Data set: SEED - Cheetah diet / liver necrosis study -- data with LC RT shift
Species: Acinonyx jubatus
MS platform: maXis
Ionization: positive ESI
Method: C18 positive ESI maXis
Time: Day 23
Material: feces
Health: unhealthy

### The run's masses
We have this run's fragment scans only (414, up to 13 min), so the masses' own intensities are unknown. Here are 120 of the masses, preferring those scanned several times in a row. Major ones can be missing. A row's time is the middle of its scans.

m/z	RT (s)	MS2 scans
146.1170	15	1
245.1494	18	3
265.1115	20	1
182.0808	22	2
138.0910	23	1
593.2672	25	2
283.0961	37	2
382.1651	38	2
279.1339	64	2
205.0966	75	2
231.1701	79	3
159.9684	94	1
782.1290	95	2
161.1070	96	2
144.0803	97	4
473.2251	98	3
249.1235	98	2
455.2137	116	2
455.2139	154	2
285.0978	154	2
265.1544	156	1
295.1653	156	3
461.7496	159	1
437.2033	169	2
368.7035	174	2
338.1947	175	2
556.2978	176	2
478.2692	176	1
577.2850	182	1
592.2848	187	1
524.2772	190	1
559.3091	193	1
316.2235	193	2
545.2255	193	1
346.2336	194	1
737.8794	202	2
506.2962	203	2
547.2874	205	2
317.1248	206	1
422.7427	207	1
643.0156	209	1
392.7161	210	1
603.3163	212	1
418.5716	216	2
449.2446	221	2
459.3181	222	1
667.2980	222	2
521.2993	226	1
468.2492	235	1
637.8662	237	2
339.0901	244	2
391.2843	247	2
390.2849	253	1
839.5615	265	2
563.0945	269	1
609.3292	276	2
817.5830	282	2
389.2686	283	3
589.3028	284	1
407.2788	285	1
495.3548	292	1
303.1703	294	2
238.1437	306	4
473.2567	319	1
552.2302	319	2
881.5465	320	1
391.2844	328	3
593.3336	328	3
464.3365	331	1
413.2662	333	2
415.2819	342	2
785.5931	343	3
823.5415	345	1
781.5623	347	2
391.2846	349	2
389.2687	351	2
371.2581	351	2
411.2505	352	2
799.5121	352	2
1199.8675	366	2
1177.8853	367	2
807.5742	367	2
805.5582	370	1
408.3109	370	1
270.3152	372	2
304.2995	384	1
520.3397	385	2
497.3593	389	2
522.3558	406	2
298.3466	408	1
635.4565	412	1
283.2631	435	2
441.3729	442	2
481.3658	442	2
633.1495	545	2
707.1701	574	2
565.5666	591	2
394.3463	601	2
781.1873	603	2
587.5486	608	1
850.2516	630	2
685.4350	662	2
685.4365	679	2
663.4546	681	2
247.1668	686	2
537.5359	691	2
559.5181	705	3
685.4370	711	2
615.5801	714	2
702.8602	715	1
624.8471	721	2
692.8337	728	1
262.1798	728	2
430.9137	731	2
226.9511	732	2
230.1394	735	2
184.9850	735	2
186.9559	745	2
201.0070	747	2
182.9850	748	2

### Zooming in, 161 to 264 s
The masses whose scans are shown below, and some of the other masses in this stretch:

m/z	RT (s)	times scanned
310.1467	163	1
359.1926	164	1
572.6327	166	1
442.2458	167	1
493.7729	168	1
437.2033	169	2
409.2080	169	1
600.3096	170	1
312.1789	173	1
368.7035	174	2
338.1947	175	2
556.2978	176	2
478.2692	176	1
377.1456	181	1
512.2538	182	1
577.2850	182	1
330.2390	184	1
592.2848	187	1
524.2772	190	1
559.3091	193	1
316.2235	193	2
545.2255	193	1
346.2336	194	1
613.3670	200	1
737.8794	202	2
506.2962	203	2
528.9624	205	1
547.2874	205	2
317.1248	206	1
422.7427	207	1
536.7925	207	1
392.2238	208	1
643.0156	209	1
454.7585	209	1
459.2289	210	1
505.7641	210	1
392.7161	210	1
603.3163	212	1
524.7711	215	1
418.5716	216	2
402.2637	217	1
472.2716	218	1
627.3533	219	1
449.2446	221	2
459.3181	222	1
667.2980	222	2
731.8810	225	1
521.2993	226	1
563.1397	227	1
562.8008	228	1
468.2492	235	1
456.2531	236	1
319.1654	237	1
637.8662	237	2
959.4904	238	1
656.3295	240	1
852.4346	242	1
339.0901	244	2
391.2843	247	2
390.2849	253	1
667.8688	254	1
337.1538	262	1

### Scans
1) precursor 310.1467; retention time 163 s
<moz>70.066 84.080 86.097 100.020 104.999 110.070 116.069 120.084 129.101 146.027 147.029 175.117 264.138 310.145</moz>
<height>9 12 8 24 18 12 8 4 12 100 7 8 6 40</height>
By mass alone: 86.097 C5H12N+, 84.080 C5H10N+, 70.066 C4H8N+.

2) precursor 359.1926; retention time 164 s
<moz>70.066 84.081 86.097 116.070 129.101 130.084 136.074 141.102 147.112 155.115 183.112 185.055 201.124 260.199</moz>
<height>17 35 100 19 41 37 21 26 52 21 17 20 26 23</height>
Ion C15H27N4O6+, likely [M+H]+ of C15H26N4O6; structure open. Class: Carboxylic acids and derivatives. This scan alone may not settle the call.
Chance of each structure for C15H26N4O6 [M+H]+: CC(C)CC(NC(=O)CN)C(=O)N1CC(O)CC1C(=O)NCC(=O)O (in silico): 0.08; CCC(C)C(NC(=O)CN)C(=O)N1CC(O)CC1C(=O)NCC(=O)O (in silico): 0.03; something else: 0.89
Assigned peaks: 201.124 = C9H17N2O3+; 185.055 = C7H9N2O4+; 183.112 = C9H15N2O2+; 147.112 = C6H15N2O2+; 141.102 = C7H13N2O+; 136.074 = C6H8N4+•; 129.101 = C6H13N2O+; 116.070 = C5H10NO2+; 86.097 = C5H12N+; 84.081 = C5H10N+

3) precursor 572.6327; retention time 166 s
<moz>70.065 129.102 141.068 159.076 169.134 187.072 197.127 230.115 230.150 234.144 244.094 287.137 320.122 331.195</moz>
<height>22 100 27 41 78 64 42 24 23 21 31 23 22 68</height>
By mass alone: 159.076 C6H11N2O3+, 70.065 C4H8N+.

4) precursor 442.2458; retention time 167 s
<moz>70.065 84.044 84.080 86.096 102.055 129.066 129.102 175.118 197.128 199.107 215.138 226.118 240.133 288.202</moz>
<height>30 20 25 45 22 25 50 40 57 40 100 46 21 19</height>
By mass alone: 129.102 C6H13N2O+, 129.066 C5H9N2O2+, 102.055 C4H8NO2+, 86.096 C5H12N+, 84.080 C5H10N+, 84.044 C4H6NO+, 70.065 C4H8N+.

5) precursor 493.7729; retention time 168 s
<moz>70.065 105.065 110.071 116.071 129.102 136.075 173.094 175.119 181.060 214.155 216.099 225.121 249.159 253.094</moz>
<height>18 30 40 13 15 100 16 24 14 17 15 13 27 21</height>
By mass alone: 136.075 C8H10NO+, 116.071 C5H10NO2+, 110.071 C5H8N3+, 105.065 C3H9N2O2+, 70.065 C4H8N+.

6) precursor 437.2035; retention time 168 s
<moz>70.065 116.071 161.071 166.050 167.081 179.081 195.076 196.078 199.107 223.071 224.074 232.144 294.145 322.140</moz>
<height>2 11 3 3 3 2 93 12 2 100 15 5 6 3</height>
Tentative composition C20H29N4O7+.
Assigned peaks: 294.145 = C14H20N3O4+; 232.144 = C13H18N3O+; 223.071 = C10H11N2O4+; 195.076 = C9H11N2O3+; 116.071 = C5H10NO2+

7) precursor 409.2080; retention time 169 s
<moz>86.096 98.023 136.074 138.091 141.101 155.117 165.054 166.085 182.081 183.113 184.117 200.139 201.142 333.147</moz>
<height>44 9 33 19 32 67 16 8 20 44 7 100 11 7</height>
[M+H]+ of C19H28N4O6; a weak lead is Asn-Leu-Tyr, CC(C)CC(NC(=O)C(N)CC(N)=O)C(=O)NC(Cc1ccc(O)cc1)C(=O)O or something close to it.
Chance of each structure for C19H28N4O6 [M+H]+: Asn-Leu-Tyr, CC(C)CC(NC(=O)C(N)CC(N)=O)C(=O)NC(Cc1ccc(O)cc1)C(=O)O: 0.42; Asn-Ile-Tyr, CCC(C)C(NC(=O)C(N)CC(N)=O)C(=O)NC(Cc1ccc(O)cc1)C(=O)O: 0.10; something else: 0.48
Assigned peaks: 200.139 = C9H18N3O2+; 183.113 = C9H15N2O2+; 182.081 = C9H12NO3+; 166.085 = C9H12NO2+; 165.054 = C9H9O3+; 155.117 = C8H15N2O+; 141.101 = C7H13N2O+; 138.091 = C8H12NO+; 136.074 = C8H10NO+; 98.023 = C4H4NO2+; 86.096 = C5H12N+

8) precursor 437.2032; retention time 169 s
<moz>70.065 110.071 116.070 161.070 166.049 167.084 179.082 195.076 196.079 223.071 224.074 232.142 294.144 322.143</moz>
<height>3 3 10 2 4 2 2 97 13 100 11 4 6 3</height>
Tentative composition C20H29N4O7+.
Assigned peaks: 294.144 = C14H20N3O4+; 223.071 = C10H11N2O4+; 195.076 = C9H11N2O3+; 116.070 = C5H10NO2+

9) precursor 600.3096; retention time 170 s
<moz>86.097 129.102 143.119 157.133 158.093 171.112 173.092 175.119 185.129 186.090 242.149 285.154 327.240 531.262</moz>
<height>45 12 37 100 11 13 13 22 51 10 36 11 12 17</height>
By mass alone: 173.092 C7H13N2O3+, 171.112 C8H15N2O2+, 157.133 C8H17N2O+, 129.102 C6H13N2O+, 86.097 C5H12N+.

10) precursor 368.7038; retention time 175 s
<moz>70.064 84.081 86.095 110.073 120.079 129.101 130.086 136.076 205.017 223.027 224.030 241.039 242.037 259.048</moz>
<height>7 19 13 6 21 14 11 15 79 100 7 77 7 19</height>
By mass alone: 136.076 C8H10NO+, 130.086 C6H12NO2+, 84.081 C5H10N+, 70.064 C4H8N+.

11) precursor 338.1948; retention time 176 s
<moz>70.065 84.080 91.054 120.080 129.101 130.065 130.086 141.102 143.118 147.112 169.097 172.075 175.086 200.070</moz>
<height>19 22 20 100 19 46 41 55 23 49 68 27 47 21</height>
Tentative composition C16H29NNaO5+. Another ion of the same compound would help confirm this.

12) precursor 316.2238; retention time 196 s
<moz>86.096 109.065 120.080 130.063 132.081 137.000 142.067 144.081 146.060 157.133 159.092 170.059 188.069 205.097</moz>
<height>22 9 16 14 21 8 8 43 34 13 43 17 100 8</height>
Tentative composition C15H30N3O4+.
Assigned peaks: 170.059 = C11H8NO+; 159.092 = C10H11N2+; 157.133 = C8H17N2O+; 146.060 = C9H8NO+; 144.081 = C10H10N+; 132.081 = C9H10N+; 120.080 = C8H10N+; 109.065 = C7H9O+; 86.096 = C5H12N+

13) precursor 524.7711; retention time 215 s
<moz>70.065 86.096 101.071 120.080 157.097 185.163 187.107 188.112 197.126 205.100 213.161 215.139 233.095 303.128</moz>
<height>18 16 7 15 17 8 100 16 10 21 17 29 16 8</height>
By mass alone: 157.097 C7H13N2O2+, 120.080 C8H10N+, 101.071 C4H9N2O+, 86.096 C5H12N+, 70.065 C4H8N+.

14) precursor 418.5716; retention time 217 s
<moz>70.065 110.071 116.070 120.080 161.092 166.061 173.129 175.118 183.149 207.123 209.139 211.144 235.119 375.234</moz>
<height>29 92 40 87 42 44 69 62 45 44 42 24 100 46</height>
By mass alone: 161.092 C6H13N2O3+, 120.080 C8H10N+, 116.070 C5H10NO2+, 110.071 C5H8N3+, 70.065 C4H8N+.

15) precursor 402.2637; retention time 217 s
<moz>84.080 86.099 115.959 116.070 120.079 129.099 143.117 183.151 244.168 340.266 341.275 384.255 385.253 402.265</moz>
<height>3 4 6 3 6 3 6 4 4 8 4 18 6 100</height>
Tentative composition C24H36NO4+. This scan alone may not settle the call.

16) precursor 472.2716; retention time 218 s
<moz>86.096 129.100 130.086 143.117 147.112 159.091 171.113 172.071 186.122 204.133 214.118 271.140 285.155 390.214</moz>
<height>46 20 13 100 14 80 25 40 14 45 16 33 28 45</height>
By mass alone: 159.091 C10H11N2+, 147.112 C6H15N2O2+, 86.096 C5H12N+.

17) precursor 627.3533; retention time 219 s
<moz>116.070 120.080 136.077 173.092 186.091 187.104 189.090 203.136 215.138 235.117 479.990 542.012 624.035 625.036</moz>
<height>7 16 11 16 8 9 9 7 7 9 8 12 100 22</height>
By mass alone: 120.080 C8H10N+, 116.070 C5H10NO2+.

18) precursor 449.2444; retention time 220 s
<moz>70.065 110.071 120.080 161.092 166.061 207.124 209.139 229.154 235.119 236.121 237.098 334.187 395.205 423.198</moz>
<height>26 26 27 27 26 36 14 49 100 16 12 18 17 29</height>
Likely magnesium adduct ion: MgC17H37N4O8+.

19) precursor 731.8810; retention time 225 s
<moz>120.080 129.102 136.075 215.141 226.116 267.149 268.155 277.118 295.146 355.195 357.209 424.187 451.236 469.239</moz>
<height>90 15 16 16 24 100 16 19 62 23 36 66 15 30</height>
By mass alone: 129.102 C6H13N2O+, 120.080 C8H10N+.

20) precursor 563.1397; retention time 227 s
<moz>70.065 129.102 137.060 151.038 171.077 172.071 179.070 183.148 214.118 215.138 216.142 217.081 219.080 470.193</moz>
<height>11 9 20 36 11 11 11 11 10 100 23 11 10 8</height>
By mass alone: 172.071 C6H10N3O3+, 129.102 C6H13N2O+, 70.065 C4H8N+.

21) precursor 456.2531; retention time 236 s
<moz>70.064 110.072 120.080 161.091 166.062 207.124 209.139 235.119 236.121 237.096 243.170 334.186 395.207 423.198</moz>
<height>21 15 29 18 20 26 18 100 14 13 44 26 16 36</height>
By mass alone: 120.080 C8H10N+, 70.064 C4H8N+.

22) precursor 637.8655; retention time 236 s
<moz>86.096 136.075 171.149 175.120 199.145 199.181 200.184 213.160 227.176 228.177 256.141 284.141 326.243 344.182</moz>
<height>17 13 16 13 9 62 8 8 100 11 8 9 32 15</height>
By mass alone: 171.149 C9H19N2O+, 136.075 C8H10NO+, 86.096 C5H12N+.

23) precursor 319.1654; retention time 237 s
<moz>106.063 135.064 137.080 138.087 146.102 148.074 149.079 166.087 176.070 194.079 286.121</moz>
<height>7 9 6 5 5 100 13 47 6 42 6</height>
Tentative composition C17H23N2O4+. This scan alone may not settle the call.
Assigned peaks: 176.070 = C10H10NO2+; 166.087 = C9H12NO2+; 148.074 = C9H10NO+; 137.080 = C5H13O4+; 135.064 = C5H11O4+

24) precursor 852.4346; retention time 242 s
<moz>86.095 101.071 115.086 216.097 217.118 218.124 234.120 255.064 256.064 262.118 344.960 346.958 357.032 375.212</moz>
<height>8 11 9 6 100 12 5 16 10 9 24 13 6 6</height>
By mass alone: 115.086 C5H11N2O+, 101.071 C4H9N2O+, 86.095 C5H12N+.

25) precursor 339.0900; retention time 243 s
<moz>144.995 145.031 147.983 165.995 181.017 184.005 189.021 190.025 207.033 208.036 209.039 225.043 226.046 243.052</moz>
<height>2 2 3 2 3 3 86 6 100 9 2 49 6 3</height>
Likely siloxane background ion.

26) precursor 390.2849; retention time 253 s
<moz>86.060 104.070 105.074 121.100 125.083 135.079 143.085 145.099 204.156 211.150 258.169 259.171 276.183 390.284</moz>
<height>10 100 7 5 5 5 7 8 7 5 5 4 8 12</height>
Tentative composition C20H40NO6+. Another ion of the same compound would help confirm this.
Assigned peaks: 390.284 = C20H40NO6+ (precursor); 258.169 = C13H24NO4+; 143.085 = C11H11+; 135.079 = C9H11O+; 121.100 = C9H13+; 104.070 = C4H10NO2+; 86.060 = C4H8NO+

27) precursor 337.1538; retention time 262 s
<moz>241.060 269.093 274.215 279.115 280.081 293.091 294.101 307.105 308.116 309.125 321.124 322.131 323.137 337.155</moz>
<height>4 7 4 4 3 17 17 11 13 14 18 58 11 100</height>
Ion C20H21N2O3+, likely [M+H]+ of C20H20N2O3; structure open.
Assigned peaks: 337.155 = C20H21N2O3+ (precursor); 322.131 = C19H18N2O3+•; 321.124 = C19H17N2O3+ loss of CH4; 308.116 = C18H16N2O3+•; 293.091 = C17H13N2O3+ loss of C3H8; 269.093 = C15H13N2O3+ loss of C5H8; 241.060 = C13H9N2O3+ loss of C7H12

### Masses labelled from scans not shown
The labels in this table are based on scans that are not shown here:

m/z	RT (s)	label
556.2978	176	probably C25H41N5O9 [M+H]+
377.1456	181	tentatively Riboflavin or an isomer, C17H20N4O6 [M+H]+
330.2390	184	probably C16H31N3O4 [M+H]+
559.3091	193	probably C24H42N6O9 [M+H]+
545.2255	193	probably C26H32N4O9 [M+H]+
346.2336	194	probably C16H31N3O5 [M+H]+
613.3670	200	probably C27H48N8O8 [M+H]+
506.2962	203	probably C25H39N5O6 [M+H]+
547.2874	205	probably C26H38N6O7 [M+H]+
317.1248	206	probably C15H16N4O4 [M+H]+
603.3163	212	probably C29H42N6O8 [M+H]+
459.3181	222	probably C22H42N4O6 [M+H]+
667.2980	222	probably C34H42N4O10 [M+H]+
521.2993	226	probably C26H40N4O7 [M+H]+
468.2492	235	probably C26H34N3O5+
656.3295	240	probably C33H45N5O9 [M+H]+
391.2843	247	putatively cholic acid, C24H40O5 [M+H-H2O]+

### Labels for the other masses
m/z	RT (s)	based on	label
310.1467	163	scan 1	not assigned
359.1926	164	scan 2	probably C15H26N4O6 [M+H]+
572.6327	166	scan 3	not assigned
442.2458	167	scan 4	not assigned
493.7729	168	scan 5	not assigned
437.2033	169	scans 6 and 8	tentatively C20H29N4O7+
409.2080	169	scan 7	tentatively Asn-Leu-Tyr or an isomer, C19H28N4O6 [M+H]+
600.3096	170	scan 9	not assigned
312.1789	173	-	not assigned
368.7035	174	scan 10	not assigned
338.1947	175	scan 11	tentatively C16H29NNaO5+
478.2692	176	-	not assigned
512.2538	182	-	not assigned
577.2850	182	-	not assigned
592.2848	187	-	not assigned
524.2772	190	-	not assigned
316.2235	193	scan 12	tentatively C15H30N3O4+
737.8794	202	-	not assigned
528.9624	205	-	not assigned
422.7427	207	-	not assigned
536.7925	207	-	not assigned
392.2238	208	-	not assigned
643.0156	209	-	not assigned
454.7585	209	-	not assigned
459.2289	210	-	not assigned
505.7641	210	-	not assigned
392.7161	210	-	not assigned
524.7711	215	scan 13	not assigned
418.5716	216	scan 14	not assigned
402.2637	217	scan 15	tentatively C24H36NO4+
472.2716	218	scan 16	not assigned
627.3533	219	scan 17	not assigned
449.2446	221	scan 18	probably a magnesium adduct ion
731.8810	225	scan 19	not assigned
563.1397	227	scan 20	not assigned
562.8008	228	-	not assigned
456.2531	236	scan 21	not assigned
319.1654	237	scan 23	tentatively C17H23N2O4+
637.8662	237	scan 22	not assigned
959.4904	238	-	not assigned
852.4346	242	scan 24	not assigned
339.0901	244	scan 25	probably a siloxane background ion
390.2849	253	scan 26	tentatively C20H40NO6+
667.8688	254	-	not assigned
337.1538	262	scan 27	probably C20H20N2O3 [M+H]+